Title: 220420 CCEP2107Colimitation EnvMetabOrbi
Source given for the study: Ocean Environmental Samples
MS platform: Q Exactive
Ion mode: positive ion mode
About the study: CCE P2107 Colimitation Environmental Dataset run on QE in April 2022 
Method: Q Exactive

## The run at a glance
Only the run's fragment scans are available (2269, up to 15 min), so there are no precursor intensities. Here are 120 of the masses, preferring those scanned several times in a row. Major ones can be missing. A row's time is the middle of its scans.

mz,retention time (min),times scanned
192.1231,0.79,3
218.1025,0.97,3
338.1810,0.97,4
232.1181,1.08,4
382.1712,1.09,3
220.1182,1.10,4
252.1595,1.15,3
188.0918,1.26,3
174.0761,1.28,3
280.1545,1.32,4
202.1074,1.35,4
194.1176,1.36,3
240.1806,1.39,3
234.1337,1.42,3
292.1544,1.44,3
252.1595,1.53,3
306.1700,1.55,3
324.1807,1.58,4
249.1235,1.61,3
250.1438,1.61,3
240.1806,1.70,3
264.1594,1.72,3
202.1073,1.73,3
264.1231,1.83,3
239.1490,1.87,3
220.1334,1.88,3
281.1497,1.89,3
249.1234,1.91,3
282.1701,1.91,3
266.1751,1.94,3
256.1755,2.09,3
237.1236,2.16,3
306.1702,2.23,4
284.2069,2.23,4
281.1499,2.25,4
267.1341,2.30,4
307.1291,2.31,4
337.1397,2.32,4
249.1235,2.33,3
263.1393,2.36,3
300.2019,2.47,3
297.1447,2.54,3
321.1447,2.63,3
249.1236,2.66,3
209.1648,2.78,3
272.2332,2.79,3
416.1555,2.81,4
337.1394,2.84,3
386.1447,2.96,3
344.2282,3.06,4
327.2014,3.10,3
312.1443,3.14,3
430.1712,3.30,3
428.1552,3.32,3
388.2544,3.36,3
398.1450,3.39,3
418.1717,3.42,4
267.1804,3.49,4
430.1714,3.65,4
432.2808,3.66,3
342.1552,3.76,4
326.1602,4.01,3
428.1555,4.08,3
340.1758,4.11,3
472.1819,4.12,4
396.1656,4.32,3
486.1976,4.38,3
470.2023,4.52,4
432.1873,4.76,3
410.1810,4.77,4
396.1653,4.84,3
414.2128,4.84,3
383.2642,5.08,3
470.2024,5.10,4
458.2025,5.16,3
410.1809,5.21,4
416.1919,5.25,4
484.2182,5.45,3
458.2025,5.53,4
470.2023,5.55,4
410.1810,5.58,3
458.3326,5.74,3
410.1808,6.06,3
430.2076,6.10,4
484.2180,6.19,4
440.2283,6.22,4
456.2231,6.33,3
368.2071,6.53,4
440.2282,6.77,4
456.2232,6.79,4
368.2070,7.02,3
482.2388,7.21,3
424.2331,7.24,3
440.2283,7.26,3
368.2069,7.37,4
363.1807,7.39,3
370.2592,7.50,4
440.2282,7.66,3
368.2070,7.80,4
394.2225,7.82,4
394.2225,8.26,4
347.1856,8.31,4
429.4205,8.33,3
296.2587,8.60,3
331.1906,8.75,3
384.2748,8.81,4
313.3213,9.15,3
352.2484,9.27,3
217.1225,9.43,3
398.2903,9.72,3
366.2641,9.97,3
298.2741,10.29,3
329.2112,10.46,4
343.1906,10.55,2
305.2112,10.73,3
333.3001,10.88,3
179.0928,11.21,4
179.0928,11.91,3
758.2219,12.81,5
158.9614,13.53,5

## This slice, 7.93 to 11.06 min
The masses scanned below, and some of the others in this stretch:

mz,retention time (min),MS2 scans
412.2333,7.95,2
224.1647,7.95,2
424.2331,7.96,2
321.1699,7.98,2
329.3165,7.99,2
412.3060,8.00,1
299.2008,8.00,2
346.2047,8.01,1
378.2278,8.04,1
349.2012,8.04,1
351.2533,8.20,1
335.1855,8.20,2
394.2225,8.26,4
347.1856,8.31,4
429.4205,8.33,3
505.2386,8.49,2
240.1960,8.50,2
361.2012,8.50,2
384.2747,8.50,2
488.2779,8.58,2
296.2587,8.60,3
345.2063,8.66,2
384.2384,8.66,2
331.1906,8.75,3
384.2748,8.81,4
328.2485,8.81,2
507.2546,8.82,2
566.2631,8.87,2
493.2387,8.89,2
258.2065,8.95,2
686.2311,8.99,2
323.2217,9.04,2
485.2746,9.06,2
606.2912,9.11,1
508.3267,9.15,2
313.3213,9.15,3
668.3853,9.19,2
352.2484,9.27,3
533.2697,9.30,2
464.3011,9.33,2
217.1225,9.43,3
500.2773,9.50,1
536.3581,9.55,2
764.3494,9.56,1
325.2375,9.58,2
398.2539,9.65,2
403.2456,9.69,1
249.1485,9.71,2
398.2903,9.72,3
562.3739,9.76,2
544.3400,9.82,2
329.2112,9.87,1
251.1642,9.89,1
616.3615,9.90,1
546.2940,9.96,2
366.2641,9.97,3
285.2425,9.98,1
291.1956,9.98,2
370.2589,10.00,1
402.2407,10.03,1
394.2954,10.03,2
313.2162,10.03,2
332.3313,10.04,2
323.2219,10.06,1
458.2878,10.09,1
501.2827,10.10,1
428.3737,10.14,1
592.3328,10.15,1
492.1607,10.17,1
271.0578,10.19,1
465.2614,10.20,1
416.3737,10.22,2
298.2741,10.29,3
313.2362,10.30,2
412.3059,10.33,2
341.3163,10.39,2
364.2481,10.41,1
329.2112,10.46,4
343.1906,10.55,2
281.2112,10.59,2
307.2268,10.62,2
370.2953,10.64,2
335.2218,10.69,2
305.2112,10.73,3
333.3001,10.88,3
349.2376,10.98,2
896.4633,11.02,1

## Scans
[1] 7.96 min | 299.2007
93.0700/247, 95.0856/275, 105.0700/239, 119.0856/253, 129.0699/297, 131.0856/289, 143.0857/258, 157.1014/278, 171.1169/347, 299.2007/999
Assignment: Ion formula C20H27O2+; adduct and structure open.
Peaks: 299.2007 = precursor; 171.1169 = C13H15+ (loss of C7H12O2); 157.1014 = C12H13+ (loss of C8H14O2); 143.0857 = C11H11+ (loss of C9H16O2); 131.0856 = C10H11+ (loss of C10H16O2); 129.0699 = C10H9+ (loss of C10H18O2); 119.0856 = C9H11+ (loss of C11H16O2); 105.0700 = C8H9+ (loss of C12H18O2); 95.0856 = C7H11+; 93.0700 = C7H9+

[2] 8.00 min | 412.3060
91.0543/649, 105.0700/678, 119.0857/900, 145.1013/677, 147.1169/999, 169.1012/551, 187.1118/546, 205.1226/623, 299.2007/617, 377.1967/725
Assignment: C23H42NO5+; most likely C23H38O5 as [M+NH4]+. No structure assigned.
Peaks: 299.2007 = C20H27O2+; 205.1226 = C13H17O2+; 187.1118 = C13H15O+; 169.1012 = C13H13+; 147.1169 = C11H15+; 145.1013 = C11H13+; 119.0857 = C9H11+; 105.0700 = C8H9+; 91.0543 = C7H7+

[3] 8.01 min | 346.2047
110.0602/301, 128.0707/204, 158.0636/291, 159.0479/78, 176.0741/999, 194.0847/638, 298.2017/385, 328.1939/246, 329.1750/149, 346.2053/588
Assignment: Best ion formula, uncertain: C17H32NO4S+.
Peaks: 346.2053 = precursor; 328.1939 = C17H30NO3S+ (loss of H2O); 298.2017 = C16H28NO4+ (loss of CH4S); 194.0847 = C7H16NO3S+ (loss of C10H16O); 176.0741 = C7H14NO2S+ (loss of C10H18O2); 159.0479 = C7H11O2S+ (loss of C10H21NO2); 158.0636 = C7H12NOS+ (loss of C10H20O3); 128.0707 = C6H10NO2+; 110.0602 = C6H8NO+

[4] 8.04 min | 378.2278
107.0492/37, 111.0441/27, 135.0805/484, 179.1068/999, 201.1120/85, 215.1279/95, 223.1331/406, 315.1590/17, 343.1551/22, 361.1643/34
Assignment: Ion formula C21H32NO5+; adduct and structure open. Likely class: Benzene and substituted derivatives.
Peaks: 223.1331 = C13H19O3+ (loss of C8H13NO2); 215.1279 = C11H19O4+ (loss of C10H13NO); 201.1120 = C10H17O4+ (loss of C11H15NO); 179.1068 = C11H15O2+ (loss of C10H17NO3); 135.0805 = C9H11O+

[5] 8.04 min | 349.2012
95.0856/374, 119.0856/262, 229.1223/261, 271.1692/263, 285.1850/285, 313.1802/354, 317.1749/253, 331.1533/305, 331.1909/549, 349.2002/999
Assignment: Ion formula C20H29O5+; adduct and structure open.
Peaks: 349.2002 = precursor; 331.1909 = C20H27O4+ (loss of H2O); 317.1749 = C19H25O4+ (loss of CH4O); 313.1802 = C20H25O3+ (loss of 2 H2O); 285.1850 = C19H25O2+ (loss of CH2O2 + H2O); 271.1692 = C18H23O2+ (loss of C2H6O3); 229.1223 = C15H17O2+ (loss of C5H12O3); 119.0856 = C9H11+; 95.0856 = C7H11+

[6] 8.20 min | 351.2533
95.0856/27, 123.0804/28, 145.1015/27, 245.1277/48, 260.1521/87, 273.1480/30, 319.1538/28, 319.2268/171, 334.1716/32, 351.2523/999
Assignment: Best ion formula, uncertain: C21H35O4+.
Peaks: 351.2523 = precursor; 319.2268 = C20H31O3+ (loss of CH4O); 145.1015 = C11H13+; 123.0804 = C8H11O+; 95.0856 = C7H11+
Chance of each structure for C21H34O4 [M+H]+: Pregnanetriolone, CC(O)C1(O)CCC2C3CCC4CC(O)CCC4(C)C3C(=O)CC21C, p=0.23; not listed, p=0.77

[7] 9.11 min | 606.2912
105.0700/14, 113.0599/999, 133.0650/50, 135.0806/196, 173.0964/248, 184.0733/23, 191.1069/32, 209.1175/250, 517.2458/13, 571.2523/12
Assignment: C31H44NO11+; most likely C31H40O11 as [M+NH4]+. No structure assigned. Likely class: Benzene and substituted derivatives.
Peaks: 209.1175 = C12H17O3+; 173.0964 = C12H13O+; 135.0806 = C9H11O+; 133.0650 = C9H9O+; 113.0599 = C6H9O2+

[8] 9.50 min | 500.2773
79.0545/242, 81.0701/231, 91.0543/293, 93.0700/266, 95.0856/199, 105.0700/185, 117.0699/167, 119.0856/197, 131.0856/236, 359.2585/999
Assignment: Level 3: LPE 20:5 | C25H42NO7P | [M+H]+.
Peaks: 359.2585 = C23H35O3+ (loss of C2H8NO4P); 131.0856 = C10H11+; 119.0856 = C9H11+; 117.0699 = C9H9+; 105.0700 = C8H9+; 95.0856 = C7H11+; 93.0700 = C7H9+; 91.0543 = C7H7+; 81.0701 = C6H9+; 79.0545 = C6H7+

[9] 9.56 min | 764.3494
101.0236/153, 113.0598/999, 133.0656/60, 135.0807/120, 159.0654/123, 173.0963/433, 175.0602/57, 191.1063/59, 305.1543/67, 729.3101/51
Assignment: C38H54NO15+; most likely C38H50O15 as [M+NH4]+. No structure assigned.
Peaks: 305.1543 = C21H21O2+; 191.1063 = C12H15O2+; 175.0602 = C7H11O5+; 173.0963 = C12H13O+; 159.0654 = C7H11O4+; 135.0807 = C9H11O+; 133.0656 = C9H9O+; 113.0598 = C6H9O2+; 101.0236 = C4H5O3+

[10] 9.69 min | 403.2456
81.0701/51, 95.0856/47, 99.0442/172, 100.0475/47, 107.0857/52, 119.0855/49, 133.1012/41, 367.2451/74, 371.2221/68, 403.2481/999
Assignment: Ion formula C22H36NaO5+; adduct and structure open. This ion alone may not settle the call.
Peaks: 403.2481 = precursor; 133.1012 = C10H13+; 119.0855 = C9H11+; 107.0857 = C8H11+; 99.0442 = C5H7O2+; 95.0856 = C7H11+; 81.0701 = C6H9+

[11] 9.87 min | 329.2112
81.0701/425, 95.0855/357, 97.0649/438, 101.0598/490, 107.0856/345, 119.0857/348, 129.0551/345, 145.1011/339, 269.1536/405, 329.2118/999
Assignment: Tentatively the lipid FA 20:7;O methyl ester (C21H28O3, [M+H]+).
Peaks: 329.2118 = precursor; 269.1536 = C18H21O2+ (loss of C3H8O); 145.1011 = C11H13+ (loss of C10H16O3); 129.0551 = C6H9O3+; 119.0857 = C9H11+; 107.0856 = C8H11+; 101.0598 = C5H9O2+; 97.0649 = C6H9O+; 95.0855 = C7H11+; 81.0701 = C6H9+

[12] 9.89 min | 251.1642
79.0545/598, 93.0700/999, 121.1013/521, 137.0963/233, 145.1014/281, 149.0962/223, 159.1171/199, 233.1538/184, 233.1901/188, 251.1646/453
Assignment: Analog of 8-[3-oxo-2-[(E)-pent-2-enyl]cyclopenten-1-yl]octanoic acid (CCC=CCC1=C(CCCCCCCC(=O)O)CCC1=O); mass difference -42.0470, -C3H6. Likely C15H22O3, observed as [M+H]+. The scaffold is a hypothesis.
Peaks: 251.1646 = precursor; 233.1538 = C15H21O2+ (loss of H2O); 159.1171 = C12H15+ (loss of C3H8O3); 149.0962 = C10H13O+ (loss of C5H10O2); 145.1014 = C11H13+ (loss of C4H10O3); 137.0963 = C9H13O+ (loss of C6H10O2); 121.1013 = C9H13+ (loss of C6H10O3); 93.0700 = C7H9+ (loss of C8H14O3); 79.0545 = C6H7+ (loss of C9H16O3)

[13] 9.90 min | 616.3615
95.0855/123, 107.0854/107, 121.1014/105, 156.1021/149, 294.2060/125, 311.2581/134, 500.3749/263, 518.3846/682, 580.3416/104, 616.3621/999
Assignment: Losses from the precursor: 2 H2O to 580.3416, H3PO4 to 518.3846. By mass alone: 156.1021 C8H14NO2+, 121.1014 C9H13+, 107.0854 C8H11+, 95.0855 C7H11+.

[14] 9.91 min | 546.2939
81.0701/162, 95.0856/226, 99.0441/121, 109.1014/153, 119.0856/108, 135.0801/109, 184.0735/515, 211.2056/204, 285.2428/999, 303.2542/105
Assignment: By mass alone: 135.0801 C9H11O+, 119.0856 C9H11+, 109.1014 C8H13+, 99.0441 C5H7O2+, 95.0856 C7H11+, 81.0701 C6H9+. Formula candidates: C23H48NO11S+ 0.13; C30H41N3NaO5+ 0.08.

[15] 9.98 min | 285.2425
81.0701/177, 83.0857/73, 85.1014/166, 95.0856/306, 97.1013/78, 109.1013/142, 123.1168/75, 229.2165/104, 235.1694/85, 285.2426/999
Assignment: Tentatively the lipid MG 14:0 (C17H34O4, [M+H-H2O]+).
Peaks: 285.2426 = precursor; 229.2165 = C14H29O2+ (loss of C3H4O); 123.1168 = C9H15+ (loss of C8H18O3); 109.1013 = C8H13+ (loss of C9H20O3); 97.1013 = C7H13+ (loss of C10H20O3); 95.0856 = C7H11+ (loss of C10H22O3); 85.1014 = C6H13+; 83.0857 = C6H11+; 81.0701 = C6H9+

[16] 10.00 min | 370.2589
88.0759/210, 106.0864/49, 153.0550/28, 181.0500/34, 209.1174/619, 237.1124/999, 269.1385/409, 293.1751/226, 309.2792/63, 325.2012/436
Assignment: Best ion formula, uncertain: C20H36NO5+.
Peaks: 325.2012 = C18H29O5+ (loss of C2H7N); 293.1751 = C17H25O4+; 269.1385 = C14H21O5+ (loss of C6H15N); 209.1174 = C12H17O3+ (loss of C8H19NO2)

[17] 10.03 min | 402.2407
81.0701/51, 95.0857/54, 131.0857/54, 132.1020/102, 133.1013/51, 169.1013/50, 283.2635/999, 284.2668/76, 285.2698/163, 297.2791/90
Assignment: By mass alone: 169.1013 C13H13+, 133.1013 C10H13+, 132.1020 C6H14NO2+, 131.0857 C10H11+, 95.0857 C7H11+, 81.0701 C6H9+.

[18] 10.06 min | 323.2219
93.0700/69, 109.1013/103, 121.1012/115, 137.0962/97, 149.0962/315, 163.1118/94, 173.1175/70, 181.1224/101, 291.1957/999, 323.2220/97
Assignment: Tentatively the lipid FA 18:4;O2 methyl ester (C19H30O4, [M+H]+).
Peaks: 323.2220 = precursor; 291.1957 = C18H27O3+ (loss of CH4O); 181.1224 = C11H17O2+ (loss of C8H14O2); 173.1175 = C9H17O3+ (loss of C10H14O); 163.1118 = C11H15O+ (loss of C8H16O3); 149.0962 = C10H13O+ (loss of C9H18O3); 137.0962 = C9H13O+ (loss of C10H18O3); 121.1012 = C9H13+; 109.1013 = C8H13+; 93.0700 = C7H9+

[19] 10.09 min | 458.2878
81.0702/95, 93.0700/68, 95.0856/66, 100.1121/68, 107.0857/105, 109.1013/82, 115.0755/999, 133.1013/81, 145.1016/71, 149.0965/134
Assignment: By mass alone: 149.0965 C10H13O+, 145.1016 C11H13+, 133.1013 C10H13+, 115.0755 C6H11O2+, 109.1013 C8H13+, 107.0857 C8H11+, 100.1121 C6H14N+, 95.0856 C7H11+, 93.0700 C7H9+, 81.0702 C6H9+. Formula candidates: C20H45NO8P+ 0.20.

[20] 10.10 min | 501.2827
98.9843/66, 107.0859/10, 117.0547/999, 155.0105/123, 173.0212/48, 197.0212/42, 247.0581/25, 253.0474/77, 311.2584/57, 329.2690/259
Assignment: Tentatively the lipid LPG 16:0;O (C22H45O10P, [M+H]+).
Peaks: 329.2690 = C19H37O4+ (loss of C3H9O6P); 311.2584 = C19H35O3+; 253.0474 = C8H14O7P+; 197.0212 = C5H10O6P+; 173.0212 = C3H10O6P+; 155.0105 = C3H8O5P+; 117.0547 = C5H9O3+; 98.9843 = H4O4P+

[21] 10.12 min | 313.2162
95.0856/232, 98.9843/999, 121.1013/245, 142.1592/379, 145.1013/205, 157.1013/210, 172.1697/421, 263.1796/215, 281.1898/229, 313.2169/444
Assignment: Ion formula C21H29O2+; adduct and structure open.
Peaks: 313.2169 = precursor; 281.1898 = C20H25O+ (loss of CH4O); 263.1796 = C20H23+; 157.1013 = C12H13+ (loss of C9H16O2); 145.1013 = C11H13+ (loss of C10H16O2); 121.1013 = C9H13+ (loss of C12H16O2); 95.0856 = C7H11+

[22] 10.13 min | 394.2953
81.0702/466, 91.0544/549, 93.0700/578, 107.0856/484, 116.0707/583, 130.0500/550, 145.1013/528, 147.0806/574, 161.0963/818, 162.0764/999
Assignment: Best ion formula, uncertain: C23H40NO4+.
Peaks: 162.0764 = C6H12NO4+; 161.0963 = C11H13O+; 147.0806 = C10H11O+; 145.1013 = C11H13+; 107.0856 = C8H11+; 93.0700 = C7H9+; 91.0544 = C7H7+; 81.0702 = C6H9+

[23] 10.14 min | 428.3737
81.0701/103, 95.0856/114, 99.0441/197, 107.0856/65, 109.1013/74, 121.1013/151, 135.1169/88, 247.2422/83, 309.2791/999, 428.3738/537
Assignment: C25H50NO4+; most likely C25H50NO4 as [M]+. No structure assigned.
Peaks: 428.3738 = precursor; 309.2791 = C20H37O2+ (loss of C5H13NO2); 135.1169 = C10H15+; 121.1013 = C9H13+; 109.1013 = C8H13+; 107.0856 = C8H11+; 99.0441 = C5H7O2+; 95.0856 = C7H11+; 81.0701 = C6H9+

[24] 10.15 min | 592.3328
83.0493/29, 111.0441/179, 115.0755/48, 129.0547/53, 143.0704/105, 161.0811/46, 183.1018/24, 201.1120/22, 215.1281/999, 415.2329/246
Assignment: C28H50NO12+; most likely C28H46O12 as [M+NH4]+. No structure assigned.
Peaks: 415.2329 = C21H35O8+ (loss of C7H15NO4); 215.1281 = C11H19O4+; 161.0811 = C7H13O4+; 143.0704 = C7H11O3+; 129.0547 = C6H9O3+; 115.0755 = C6H11O2+; 111.0441 = C6H7O2+

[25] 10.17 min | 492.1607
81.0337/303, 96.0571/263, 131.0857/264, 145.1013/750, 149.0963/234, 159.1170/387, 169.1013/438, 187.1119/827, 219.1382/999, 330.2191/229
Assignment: By mass alone: 169.1013 C13H13+, 159.1170 C12H15+, 149.0963 C10H13O+, 145.1013 C11H13+, 131.0857 C10H11+, 81.0337 C5H5O+. Formula candidates: C25H31ClNO5S+ 0.10.

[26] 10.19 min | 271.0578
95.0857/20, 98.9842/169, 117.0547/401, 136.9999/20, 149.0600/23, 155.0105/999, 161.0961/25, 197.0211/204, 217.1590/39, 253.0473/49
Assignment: Formula candidates: C8H16O8P+ 0.78; C13H12NaO5+ 0.18. If right, neutral C8H15O8P, [M+H]+. Under C8H16O8P+: fragments: 253.0473 C8H14O7P+, 197.0211 C5H10O6P+, 155.0105 C3H8O5P+, 117.0547 C5H9O3+, 98.9842 H4O4P+.

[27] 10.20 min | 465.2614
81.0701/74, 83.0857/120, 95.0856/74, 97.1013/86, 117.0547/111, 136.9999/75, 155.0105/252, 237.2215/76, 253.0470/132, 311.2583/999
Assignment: Best ion formula, uncertain: C22H42O8P+.
Peaks: 311.2583 = C19H35O3+ (loss of C3H7O5P); 253.0470 = C8H14O7P+; 237.2215 = C16H29O+; 155.0105 = C3H8O5P+; 136.9999 = C3H6O4P+; 117.0547 = C5H9O3+; 97.1013 = C7H13+; 95.0856 = C7H11+; 83.0857 = C6H11+; 81.0701 = C6H9+

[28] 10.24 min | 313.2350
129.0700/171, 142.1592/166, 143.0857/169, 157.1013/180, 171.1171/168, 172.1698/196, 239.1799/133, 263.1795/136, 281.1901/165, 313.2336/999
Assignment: Best ion formula, uncertain: C16H34NaO4+. This ion alone may not settle the call.

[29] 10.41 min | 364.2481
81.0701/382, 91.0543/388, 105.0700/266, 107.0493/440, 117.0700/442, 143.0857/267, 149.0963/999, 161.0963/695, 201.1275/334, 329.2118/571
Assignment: Ion formula C21H34NO4+; adduct and structure open.
Peaks: 329.2118 = C21H29O3+ (loss of H2O + NH3); 201.1275 = C14H17O+ (loss of C7H17NO3); 161.0963 = C11H13O+; 149.0963 = C10H13O+; 143.0857 = C11H11+; 117.0700 = C9H9+; 107.0493 = C7H7O+; 105.0700 = C8H9+; 91.0543 = C7H7+; 81.0701 = C6H9+

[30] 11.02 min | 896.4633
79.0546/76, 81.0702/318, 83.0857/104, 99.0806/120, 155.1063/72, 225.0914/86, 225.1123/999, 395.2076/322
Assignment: By mass alone: 99.0806 C6H11O+, 83.0857 C6H11+, 81.0702 C6H9+, 79.0546 C6H7+.

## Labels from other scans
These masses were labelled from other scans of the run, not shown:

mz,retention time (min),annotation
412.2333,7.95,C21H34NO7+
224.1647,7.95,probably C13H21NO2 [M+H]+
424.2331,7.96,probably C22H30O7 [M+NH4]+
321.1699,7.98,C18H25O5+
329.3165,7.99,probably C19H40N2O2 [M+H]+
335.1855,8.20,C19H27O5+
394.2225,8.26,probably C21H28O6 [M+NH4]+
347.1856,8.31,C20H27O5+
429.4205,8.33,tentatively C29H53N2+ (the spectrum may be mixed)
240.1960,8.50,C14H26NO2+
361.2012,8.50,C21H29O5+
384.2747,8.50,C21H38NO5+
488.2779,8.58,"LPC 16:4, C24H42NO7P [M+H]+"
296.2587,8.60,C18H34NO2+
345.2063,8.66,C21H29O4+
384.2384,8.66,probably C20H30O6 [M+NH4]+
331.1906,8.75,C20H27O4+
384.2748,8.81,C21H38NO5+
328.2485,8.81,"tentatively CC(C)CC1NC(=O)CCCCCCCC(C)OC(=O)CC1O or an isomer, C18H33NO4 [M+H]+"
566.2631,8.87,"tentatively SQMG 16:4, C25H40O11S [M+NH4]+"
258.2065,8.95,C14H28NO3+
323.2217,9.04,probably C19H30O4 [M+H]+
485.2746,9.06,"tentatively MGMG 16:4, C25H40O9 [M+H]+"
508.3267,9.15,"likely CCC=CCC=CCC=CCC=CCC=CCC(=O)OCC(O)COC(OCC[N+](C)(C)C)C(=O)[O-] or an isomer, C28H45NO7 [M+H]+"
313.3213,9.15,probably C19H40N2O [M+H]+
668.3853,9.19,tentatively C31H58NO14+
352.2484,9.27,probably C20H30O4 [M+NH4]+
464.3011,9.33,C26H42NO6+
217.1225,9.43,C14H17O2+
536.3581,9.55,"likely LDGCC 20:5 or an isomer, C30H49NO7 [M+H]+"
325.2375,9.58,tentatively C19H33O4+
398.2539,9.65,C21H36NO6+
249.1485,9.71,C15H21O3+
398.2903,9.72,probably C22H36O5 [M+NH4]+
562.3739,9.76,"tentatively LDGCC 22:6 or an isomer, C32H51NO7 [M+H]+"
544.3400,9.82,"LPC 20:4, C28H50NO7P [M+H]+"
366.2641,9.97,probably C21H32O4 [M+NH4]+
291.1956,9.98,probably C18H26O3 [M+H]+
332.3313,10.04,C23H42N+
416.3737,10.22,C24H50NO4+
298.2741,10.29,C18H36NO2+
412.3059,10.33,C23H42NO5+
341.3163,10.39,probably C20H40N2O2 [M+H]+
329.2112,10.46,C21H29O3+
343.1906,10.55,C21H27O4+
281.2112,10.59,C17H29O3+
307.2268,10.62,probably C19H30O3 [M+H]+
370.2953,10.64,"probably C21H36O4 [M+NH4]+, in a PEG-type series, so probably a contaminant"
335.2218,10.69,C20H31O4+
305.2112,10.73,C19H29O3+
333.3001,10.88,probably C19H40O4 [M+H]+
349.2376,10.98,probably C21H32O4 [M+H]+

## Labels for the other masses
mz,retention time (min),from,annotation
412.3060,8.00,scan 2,probably C23H38O5 [M+NH4]+
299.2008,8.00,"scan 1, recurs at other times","C20H27O2+ (perhaps background, or a peak's tail)"
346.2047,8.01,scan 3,tentatively C17H32NO4S+
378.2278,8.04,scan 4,C21H32NO5+
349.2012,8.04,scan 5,C20H29O5+
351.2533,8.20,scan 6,tentatively C21H35O4+
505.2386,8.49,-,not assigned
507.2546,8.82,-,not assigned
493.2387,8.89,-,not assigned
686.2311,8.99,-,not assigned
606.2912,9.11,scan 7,probably C31H40O11 [M+NH4]+
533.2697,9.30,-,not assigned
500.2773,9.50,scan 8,"LPE 20:5, C25H42NO7P [M+H]+"
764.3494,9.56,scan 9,probably C38H50O15 [M+NH4]+
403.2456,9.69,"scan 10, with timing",probably [M+Na]+ of the molecule that gives 398.2903 (C22H36O5)
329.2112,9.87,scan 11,"tentatively FA 20:7;O methyl ester, C21H28O3 [M+H]+"
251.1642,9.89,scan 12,probably C15H22O3 [M+H]+
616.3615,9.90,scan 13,not assigned
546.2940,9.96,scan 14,not assigned
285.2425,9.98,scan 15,"tentatively MG 14:0, C17H34O4 [M+H-H2O]+"
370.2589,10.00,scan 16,tentatively C20H36NO5+
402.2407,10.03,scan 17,not assigned
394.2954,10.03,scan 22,tentatively C23H40NO4+
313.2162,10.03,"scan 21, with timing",probably [M+H-2H2O]+ of the molecule that gives 366.2641 (C21H32O4)
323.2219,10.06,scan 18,"tentatively FA 18:4;O2 methyl ester, C19H30O4 [M+H]+"
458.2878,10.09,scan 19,not assigned
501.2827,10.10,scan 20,"tentatively LPG 16:0;O, C22H45O10P [M+H]+"
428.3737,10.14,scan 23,probably C25H50NO4 [M]+
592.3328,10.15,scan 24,probably C28H46O12 [M+NH4]+
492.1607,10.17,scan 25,not assigned
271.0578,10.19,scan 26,not assigned
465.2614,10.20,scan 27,tentatively C22H42O8P+
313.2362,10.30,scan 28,tentatively C16H34NaO4+
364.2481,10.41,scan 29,C21H34NO4+
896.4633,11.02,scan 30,not assigned

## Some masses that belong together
- At 9.72 min, 2 masses probably come from one molecule, C22H36O5: 398.2903 [M+NH4]+ and 403.2456 [M+Na]+.
- At 9.97 min, 2 masses probably come from one molecule, C21H32O4: 366.2641 [M+NH4]+ and 313.2162 [M+H-2H2O]+.